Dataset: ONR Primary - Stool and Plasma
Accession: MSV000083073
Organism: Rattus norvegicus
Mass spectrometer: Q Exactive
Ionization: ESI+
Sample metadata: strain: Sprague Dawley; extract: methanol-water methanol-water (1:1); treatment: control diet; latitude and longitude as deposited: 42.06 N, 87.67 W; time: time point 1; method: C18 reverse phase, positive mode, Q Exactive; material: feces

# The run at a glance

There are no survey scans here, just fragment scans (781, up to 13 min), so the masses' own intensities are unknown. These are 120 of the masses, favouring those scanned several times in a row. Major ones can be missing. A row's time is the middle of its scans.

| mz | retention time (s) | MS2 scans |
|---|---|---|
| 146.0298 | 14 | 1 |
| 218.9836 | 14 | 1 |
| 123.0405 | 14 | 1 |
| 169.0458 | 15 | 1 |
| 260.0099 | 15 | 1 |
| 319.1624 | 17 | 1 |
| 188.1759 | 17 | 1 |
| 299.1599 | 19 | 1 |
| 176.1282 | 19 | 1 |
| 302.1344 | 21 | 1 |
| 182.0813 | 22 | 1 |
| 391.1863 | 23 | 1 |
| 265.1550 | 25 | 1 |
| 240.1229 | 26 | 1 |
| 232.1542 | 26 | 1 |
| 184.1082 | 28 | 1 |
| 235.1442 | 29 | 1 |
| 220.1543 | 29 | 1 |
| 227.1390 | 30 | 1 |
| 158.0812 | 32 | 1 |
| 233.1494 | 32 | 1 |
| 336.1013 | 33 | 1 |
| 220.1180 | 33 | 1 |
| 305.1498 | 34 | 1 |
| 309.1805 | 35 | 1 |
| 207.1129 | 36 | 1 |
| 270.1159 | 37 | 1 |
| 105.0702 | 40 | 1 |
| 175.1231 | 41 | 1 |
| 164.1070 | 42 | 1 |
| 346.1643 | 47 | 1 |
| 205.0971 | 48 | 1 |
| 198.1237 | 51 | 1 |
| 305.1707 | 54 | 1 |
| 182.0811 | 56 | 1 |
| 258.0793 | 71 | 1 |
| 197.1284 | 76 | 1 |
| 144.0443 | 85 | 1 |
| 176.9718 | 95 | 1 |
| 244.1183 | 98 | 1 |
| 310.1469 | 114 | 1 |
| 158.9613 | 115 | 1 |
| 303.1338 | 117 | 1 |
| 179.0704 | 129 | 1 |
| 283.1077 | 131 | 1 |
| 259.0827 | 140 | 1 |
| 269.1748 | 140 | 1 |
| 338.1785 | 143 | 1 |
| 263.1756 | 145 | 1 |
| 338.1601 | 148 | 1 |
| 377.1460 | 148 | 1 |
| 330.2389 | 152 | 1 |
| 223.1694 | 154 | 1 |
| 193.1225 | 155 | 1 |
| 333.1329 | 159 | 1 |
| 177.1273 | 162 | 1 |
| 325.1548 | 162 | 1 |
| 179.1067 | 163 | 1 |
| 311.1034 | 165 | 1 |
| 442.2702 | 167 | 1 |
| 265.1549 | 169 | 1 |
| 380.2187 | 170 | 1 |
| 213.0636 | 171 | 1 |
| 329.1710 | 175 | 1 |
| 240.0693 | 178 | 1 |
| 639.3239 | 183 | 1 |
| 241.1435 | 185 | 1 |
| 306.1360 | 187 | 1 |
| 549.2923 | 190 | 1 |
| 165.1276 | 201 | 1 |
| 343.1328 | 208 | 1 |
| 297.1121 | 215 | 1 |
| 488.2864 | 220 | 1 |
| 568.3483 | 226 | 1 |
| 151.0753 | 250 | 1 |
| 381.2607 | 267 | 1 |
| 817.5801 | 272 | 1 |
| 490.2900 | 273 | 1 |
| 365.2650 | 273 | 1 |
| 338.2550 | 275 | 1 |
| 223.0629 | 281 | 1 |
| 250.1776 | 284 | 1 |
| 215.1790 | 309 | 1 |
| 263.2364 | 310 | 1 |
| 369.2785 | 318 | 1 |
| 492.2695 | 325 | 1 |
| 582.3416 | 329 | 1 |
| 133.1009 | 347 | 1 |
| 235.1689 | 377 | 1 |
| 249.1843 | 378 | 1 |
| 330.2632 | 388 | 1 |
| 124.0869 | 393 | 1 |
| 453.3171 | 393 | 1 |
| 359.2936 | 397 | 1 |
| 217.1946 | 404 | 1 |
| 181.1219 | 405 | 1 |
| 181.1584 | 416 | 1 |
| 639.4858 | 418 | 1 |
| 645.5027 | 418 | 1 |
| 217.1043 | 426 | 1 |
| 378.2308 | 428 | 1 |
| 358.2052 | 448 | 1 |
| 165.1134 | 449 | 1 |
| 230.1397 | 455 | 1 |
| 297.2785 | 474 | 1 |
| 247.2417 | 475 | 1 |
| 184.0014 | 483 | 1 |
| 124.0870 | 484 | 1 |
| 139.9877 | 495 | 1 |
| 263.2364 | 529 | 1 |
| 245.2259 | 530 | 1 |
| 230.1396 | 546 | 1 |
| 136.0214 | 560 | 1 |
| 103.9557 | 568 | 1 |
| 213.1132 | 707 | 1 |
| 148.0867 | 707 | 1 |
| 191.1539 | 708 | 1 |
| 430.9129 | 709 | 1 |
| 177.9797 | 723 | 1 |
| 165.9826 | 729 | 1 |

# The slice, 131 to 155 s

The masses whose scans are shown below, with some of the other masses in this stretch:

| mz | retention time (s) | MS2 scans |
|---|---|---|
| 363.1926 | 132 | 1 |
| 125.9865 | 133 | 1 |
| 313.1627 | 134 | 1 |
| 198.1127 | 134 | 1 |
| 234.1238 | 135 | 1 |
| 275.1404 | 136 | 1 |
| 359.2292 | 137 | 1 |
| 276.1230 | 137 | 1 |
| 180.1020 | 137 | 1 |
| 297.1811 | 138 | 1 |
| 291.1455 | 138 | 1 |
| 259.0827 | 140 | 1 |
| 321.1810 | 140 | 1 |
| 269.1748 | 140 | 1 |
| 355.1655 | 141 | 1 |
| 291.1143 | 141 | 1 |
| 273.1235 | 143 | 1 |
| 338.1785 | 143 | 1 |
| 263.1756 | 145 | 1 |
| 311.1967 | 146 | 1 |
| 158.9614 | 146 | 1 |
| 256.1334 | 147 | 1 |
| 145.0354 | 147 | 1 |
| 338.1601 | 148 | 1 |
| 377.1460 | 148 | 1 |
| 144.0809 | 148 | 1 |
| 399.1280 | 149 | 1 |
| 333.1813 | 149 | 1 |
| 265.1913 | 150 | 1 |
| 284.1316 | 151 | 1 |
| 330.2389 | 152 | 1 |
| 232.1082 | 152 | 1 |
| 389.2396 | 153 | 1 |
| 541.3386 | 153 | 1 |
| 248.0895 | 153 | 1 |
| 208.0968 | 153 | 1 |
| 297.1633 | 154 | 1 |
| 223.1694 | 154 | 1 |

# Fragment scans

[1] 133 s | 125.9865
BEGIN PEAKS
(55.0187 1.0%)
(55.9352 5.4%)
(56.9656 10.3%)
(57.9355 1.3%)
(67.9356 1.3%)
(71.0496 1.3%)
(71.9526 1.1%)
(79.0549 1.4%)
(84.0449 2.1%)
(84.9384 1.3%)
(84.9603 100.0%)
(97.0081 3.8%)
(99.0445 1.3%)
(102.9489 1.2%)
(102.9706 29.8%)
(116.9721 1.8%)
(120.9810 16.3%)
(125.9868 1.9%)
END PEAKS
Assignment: Reads as calcium adduct ion (CaC3H4NO2+). (p = 0.65)

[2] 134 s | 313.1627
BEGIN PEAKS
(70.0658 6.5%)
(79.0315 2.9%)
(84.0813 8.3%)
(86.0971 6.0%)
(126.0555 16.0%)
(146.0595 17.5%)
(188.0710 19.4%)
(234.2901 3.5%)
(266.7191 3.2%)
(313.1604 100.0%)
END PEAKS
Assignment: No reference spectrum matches. Formula: undetermined. Small ions: 126.0555 C6H8NO2+, 86.0971 C5H12N+, 84.0813 C5H10N+, 70.0658 C4H8N+. Often a marker: 86.0971 (leucine or isoleucine immonium), 84.0813 (lysine or pipecolate immonium), 70.0658 (proline immonium); isomers are possible.

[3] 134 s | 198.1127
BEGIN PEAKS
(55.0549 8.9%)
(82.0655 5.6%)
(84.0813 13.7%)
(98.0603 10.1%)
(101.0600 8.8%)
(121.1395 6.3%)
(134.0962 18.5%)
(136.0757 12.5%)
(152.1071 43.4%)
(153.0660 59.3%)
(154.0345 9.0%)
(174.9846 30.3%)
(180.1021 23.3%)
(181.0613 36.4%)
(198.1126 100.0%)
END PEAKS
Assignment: Composition C10H16NO3+; not identified further.

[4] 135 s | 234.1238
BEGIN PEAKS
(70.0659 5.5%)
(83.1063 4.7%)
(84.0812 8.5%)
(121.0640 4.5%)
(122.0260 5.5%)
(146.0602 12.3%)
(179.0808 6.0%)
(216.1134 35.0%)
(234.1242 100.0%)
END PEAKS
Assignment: Ion formula probably C12H16N3O2+. (p = 0.51).
Annotated peaks:
  234.1242 C12H16N3O2+ precursor
  216.1134 C12H14N3O+
  146.0602 C9H8NO+
  84.0812 C5H10N+
  70.0659 C4H8N+

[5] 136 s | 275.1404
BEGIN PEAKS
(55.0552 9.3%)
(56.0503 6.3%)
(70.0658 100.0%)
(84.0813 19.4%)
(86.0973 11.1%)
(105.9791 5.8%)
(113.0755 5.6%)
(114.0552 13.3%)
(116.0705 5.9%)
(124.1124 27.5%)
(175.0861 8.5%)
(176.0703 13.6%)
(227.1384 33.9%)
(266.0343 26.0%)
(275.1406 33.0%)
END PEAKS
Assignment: Likely formula C15H18N2O3 ([M+H]+, ion C15H19N2O3+). (p = 0.71).
Annotated peaks:
  275.1406 C15H19N2O3+ precursor
  176.0703 C10H10NO2+
  175.0861 C10H11N2O+
  124.1124 C8H14N+
  116.0705 C5H10NO2+
  114.0552 C5H8NO2+
  86.0973 C5H12N+
  84.0813 C5H10N+
  70.0658 C4H8N+
  56.0503 C3H6N+
  55.0552 C4H7+

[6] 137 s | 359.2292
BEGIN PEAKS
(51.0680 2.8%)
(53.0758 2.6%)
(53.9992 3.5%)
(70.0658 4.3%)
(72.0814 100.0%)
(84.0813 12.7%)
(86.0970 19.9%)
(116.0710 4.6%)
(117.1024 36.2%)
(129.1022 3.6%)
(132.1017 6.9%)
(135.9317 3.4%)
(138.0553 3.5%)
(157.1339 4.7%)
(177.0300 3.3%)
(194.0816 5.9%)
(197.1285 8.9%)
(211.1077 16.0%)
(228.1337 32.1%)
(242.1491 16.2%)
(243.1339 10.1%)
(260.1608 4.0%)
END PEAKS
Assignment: Tentatively Val-Gln-Ile, CCC(C)C(NC(=O)C(CCC(N)=O)NC(=O)C(N)C(C)C)C(=O)O or a related isomer (C16H30N4O5, [M+H]+). (p = 0.51).
Possible structures for C16H30N4O5 [M+H]+ (probability):
  Val-Gln-Ile, CCC(C)C(NC(=O)C(CCC(N)=O)NC(=O)C(N)C(C)C)C(=O)O 0.15
  Val-Gln-Leu, CC(C)CC(NC(=O)C(CCC(N)=O)NC(=O)C(N)C(C)C)C(=O)O 0.13
  not listed 0.72
Annotated peaks:
  243.1339 C11H19N2O4+
  228.1337 C10H18N3O3+
  211.1077 C10H15N2O3+
  197.1285 C10H17N2O2+
  194.0816 C10H12NO3+
  157.1339 C8H17N2O+
  132.1017 C6H14NO2+
  117.1024 C5H13N2O+
  116.0710 C5H10NO2+
  86.0970 C5H12N+
  84.0813 C5H10N+
  72.0814 C4H10N+
  70.0658 C4H8N+

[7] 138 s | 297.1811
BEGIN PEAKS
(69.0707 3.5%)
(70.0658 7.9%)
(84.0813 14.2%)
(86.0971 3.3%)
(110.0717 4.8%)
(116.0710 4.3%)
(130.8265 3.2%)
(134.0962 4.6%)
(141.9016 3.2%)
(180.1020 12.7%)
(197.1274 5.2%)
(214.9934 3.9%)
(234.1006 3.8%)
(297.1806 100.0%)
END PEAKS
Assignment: Ion formula probably C15H25N2O4+. This ion alone may not settle the call. (p = 0.69).
Annotated peaks:
  297.1806 C15H25N2O4+ precursor
  180.1020 C10H14NO2+
  134.0962 C9H12N+
  116.0710 C5H10NO2+
  86.0971 C5H12N+
  84.0813 C5H10N+
  70.0658 C4H8N+
  69.0707 C5H9+

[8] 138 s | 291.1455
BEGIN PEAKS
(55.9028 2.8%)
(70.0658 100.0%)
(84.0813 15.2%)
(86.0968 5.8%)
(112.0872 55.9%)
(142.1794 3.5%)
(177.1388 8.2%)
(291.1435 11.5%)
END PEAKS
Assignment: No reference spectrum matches. Ranked ion formulas (unconfirmed): C14H19N4O3+ 0.30. Small ions: 112.0872 C5H10N3+, 86.0968 C5H12N+, 84.0813 C5H10N+, 70.0658 C4H8N+. Often a marker: 84.0813 (lysine or pipecolate immonium), 70.0658 (proline immonium); isomers are possible.

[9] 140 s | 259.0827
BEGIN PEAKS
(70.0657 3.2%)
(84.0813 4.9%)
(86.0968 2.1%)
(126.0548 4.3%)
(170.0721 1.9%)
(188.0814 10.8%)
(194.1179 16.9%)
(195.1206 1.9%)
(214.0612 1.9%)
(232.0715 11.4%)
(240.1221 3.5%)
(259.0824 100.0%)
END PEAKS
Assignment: Composition C12H11N4O3+; not identified further. This scan alone may not settle the call.

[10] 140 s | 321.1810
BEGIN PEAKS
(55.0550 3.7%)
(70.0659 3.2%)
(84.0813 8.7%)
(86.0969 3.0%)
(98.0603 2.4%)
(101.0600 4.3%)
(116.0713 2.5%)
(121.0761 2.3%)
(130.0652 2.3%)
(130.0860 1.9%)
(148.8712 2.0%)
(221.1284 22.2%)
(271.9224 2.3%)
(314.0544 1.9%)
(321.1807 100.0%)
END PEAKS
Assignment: Ion formula probably C17H25N2O4+. This scan alone may not settle the call. (p = 0.71).
Annotated peaks:
  321.1807 C17H25N2O4+ precursor
  221.1284 C12H17N2O2+
  130.0860 C6H12NO2+
  130.0652 C9H8N+
  121.0761 C7H9N2+
  116.0713 C5H10NO2+
  101.0600 C5H9O2+
  98.0603 C5H8NO+
  86.0969 C5H12N+
  84.0813 C5H10N+
  70.0659 C4H8N+
  55.0550 C4H7+

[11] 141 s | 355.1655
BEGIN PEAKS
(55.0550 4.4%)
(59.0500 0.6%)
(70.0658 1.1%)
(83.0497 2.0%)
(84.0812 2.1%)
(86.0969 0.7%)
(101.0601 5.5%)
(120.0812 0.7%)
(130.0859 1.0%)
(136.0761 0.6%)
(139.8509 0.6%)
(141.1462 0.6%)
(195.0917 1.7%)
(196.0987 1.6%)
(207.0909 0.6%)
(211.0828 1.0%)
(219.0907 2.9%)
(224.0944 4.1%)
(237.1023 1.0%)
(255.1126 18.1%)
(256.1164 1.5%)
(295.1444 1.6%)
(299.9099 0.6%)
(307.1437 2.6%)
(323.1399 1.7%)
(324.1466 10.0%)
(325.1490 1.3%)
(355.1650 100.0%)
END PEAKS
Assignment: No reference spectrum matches. Ranked ion formulas (unconfirmed): C20H23N2O4+ 0.27. Small ions: 101.0601 C5H9O2+, 84.0812 C5H10N+, 83.0497 C5H7O+, 70.0658 C4H8N+.

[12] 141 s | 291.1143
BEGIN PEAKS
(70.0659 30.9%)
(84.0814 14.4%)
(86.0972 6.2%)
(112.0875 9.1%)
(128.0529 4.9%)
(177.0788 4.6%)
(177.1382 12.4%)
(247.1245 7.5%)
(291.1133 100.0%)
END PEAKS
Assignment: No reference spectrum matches. Formula: undetermined. Losses from the precursor: CO2 to 247.1245. Small ions: 86.0972 C5H12N+, 84.0814 C5H10N+. Often a marker: 86.0972 (leucine or isoleucine immonium), 84.0814 (lysine or pipecolate immonium); isomers are possible.

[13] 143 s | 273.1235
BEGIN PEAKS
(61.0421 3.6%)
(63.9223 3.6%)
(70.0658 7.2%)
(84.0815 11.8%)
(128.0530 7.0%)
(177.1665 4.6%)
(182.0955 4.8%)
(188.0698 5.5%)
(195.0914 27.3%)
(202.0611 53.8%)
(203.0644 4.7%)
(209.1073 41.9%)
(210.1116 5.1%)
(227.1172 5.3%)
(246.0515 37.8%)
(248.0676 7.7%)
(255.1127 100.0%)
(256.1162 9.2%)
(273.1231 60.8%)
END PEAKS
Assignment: Composition C15H17N2O3+; not identified further. This scan alone may not settle the call. (p = 0.95).
Annotated peaks:
  273.1231 C15H17N2O3+ precursor
  255.1127 C15H15N2O2+
  209.1073 C14H13N2+
  195.0914 C13H11N2+
  84.0815 C5H10N+
  70.0658 C4H8N+

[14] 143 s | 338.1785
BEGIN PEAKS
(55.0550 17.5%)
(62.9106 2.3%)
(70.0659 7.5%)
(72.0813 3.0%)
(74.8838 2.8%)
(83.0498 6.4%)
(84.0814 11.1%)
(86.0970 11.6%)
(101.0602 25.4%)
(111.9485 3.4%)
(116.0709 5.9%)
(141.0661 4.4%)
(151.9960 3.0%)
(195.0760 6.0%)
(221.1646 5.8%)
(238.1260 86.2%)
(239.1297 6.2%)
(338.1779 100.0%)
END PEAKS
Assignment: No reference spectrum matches. Ranked ion formulas (unconfirmed): C18H28NO3S+ 0.65. If right, neutral C18H27NO3S, [M+H]+. Under C18H28NO3S+: assigned product ions: 238.1260 C13H20NOS+, 116.0709 C5H10NO2+, 101.0602 C5H9O2+, 86.0970 C5H12N+, 84.0814 C5H10N+, 83.0498 C5H7O+, 70.0659 C4H8N+, 55.0550 C4H7+.

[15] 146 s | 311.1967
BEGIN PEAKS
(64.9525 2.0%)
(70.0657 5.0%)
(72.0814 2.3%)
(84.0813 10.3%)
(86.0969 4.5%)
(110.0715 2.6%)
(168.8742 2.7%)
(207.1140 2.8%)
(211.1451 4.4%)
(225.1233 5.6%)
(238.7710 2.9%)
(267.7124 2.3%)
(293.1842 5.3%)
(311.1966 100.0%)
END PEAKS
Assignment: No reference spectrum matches. Formula: undetermined. Small ions: 110.0715 C5H8N3+, 86.0969 C5H12N+, 84.0813 C5H10N+, 72.0814 C4H10N+, 70.0657 C4H8N+. Often a marker: 110.0715 (histidine immonium), 86.0969 (leucine or isoleucine immonium), 84.0813 (lysine or pipecolate immonium); isomers are possible.

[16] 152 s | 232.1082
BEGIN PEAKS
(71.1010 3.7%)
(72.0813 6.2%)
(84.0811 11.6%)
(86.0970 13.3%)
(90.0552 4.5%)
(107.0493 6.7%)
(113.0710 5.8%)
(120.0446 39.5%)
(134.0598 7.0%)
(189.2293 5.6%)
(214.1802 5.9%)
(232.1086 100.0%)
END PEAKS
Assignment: Ion formula probably C12H14N3O2+. The call may need more than this one scan. (p = 0.76).
Annotated peaks:
  232.1086 C12H14N3O2+ precursor
  134.0598 C8H8NO+
  120.0446 C7H6NO+
  113.0710 C5H9N2O+
  107.0493 C7H7O+
  90.0552 C3H8NO2+
  84.0811 C5H10N+
  72.0813 C4H10N+

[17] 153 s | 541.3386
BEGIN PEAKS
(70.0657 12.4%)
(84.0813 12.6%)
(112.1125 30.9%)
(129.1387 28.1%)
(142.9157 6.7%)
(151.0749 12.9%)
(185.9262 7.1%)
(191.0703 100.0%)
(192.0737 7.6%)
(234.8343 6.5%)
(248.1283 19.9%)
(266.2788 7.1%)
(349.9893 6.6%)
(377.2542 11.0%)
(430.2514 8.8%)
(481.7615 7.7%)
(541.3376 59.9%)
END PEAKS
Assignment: Likely formula C30H44N4O5 ([M+H]+, ion C30H45N4O5+). (p = 0.86).
Annotated peaks:
  541.3376 C30H45N4O5+ precursor
  377.2542 C20H33N4O3+
  248.1283 C14H18NO3+
  191.0703 C11H11O3+
  151.0749 C9H11O2+
  129.1387 C7H17N2+
  112.1125 C7H14N+
  84.0813 C5H10N+
  70.0657 C4H8N+

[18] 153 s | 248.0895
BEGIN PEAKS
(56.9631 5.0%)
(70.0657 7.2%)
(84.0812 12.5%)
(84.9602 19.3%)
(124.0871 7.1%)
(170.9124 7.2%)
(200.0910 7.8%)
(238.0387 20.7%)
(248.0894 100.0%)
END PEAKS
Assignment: Ion formula probably C11H15NNaO4+. This scan alone may not settle the call.

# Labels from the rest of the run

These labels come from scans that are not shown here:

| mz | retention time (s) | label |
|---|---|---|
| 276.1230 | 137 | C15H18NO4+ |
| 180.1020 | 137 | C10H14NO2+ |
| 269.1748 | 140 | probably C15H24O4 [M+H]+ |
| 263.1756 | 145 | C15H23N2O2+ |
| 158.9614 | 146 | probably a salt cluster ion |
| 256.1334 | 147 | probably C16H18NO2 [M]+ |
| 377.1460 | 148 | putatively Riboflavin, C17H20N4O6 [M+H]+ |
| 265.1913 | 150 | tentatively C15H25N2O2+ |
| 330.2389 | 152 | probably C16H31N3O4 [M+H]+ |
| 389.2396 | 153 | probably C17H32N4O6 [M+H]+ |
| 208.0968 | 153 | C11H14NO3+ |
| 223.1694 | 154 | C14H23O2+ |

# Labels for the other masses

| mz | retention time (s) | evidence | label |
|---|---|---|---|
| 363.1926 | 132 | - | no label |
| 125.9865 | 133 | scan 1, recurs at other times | probably a calcium adduct ion (perhaps background, or a peak's tail) |
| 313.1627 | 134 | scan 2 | no label |
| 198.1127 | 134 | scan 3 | probably C10H16NO3+ |
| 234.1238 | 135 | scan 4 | tentatively C12H16N3O2+ |
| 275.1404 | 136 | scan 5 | probably C15H18N2O3 [M+H]+ |
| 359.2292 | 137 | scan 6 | tentatively Val-Gln-Ile or an isomer, C16H30N4O5 [M+H]+ |
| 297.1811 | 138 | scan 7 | tentatively C15H25N2O4+ |
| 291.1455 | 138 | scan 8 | no label |
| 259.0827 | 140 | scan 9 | probably C12H11N4O3+ |
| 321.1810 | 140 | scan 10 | tentatively C17H25N2O4+ |
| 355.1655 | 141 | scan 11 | no label |
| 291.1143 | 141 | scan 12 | no label |
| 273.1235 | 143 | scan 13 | probably C15H17N2O3+ |
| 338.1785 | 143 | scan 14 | no label |
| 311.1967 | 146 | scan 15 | no label |
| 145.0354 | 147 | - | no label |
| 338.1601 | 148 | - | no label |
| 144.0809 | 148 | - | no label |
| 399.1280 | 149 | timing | probably [M+Na]+ of the molecule that gives 377.1460 (putatively Riboflavin) |
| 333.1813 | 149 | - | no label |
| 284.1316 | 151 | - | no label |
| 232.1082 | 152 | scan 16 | tentatively C12H14N3O2+ |
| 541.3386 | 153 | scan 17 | probably C30H44N4O5 [M+H]+ |
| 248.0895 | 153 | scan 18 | tentatively C11H15NNaO4+ |
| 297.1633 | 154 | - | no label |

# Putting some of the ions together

- At 148 s, 2 masses probably come from one molecule, putatively Riboflavin (C17H20N4O6): 377.1460 [M+H]+ and 399.1280 [M+Na]+.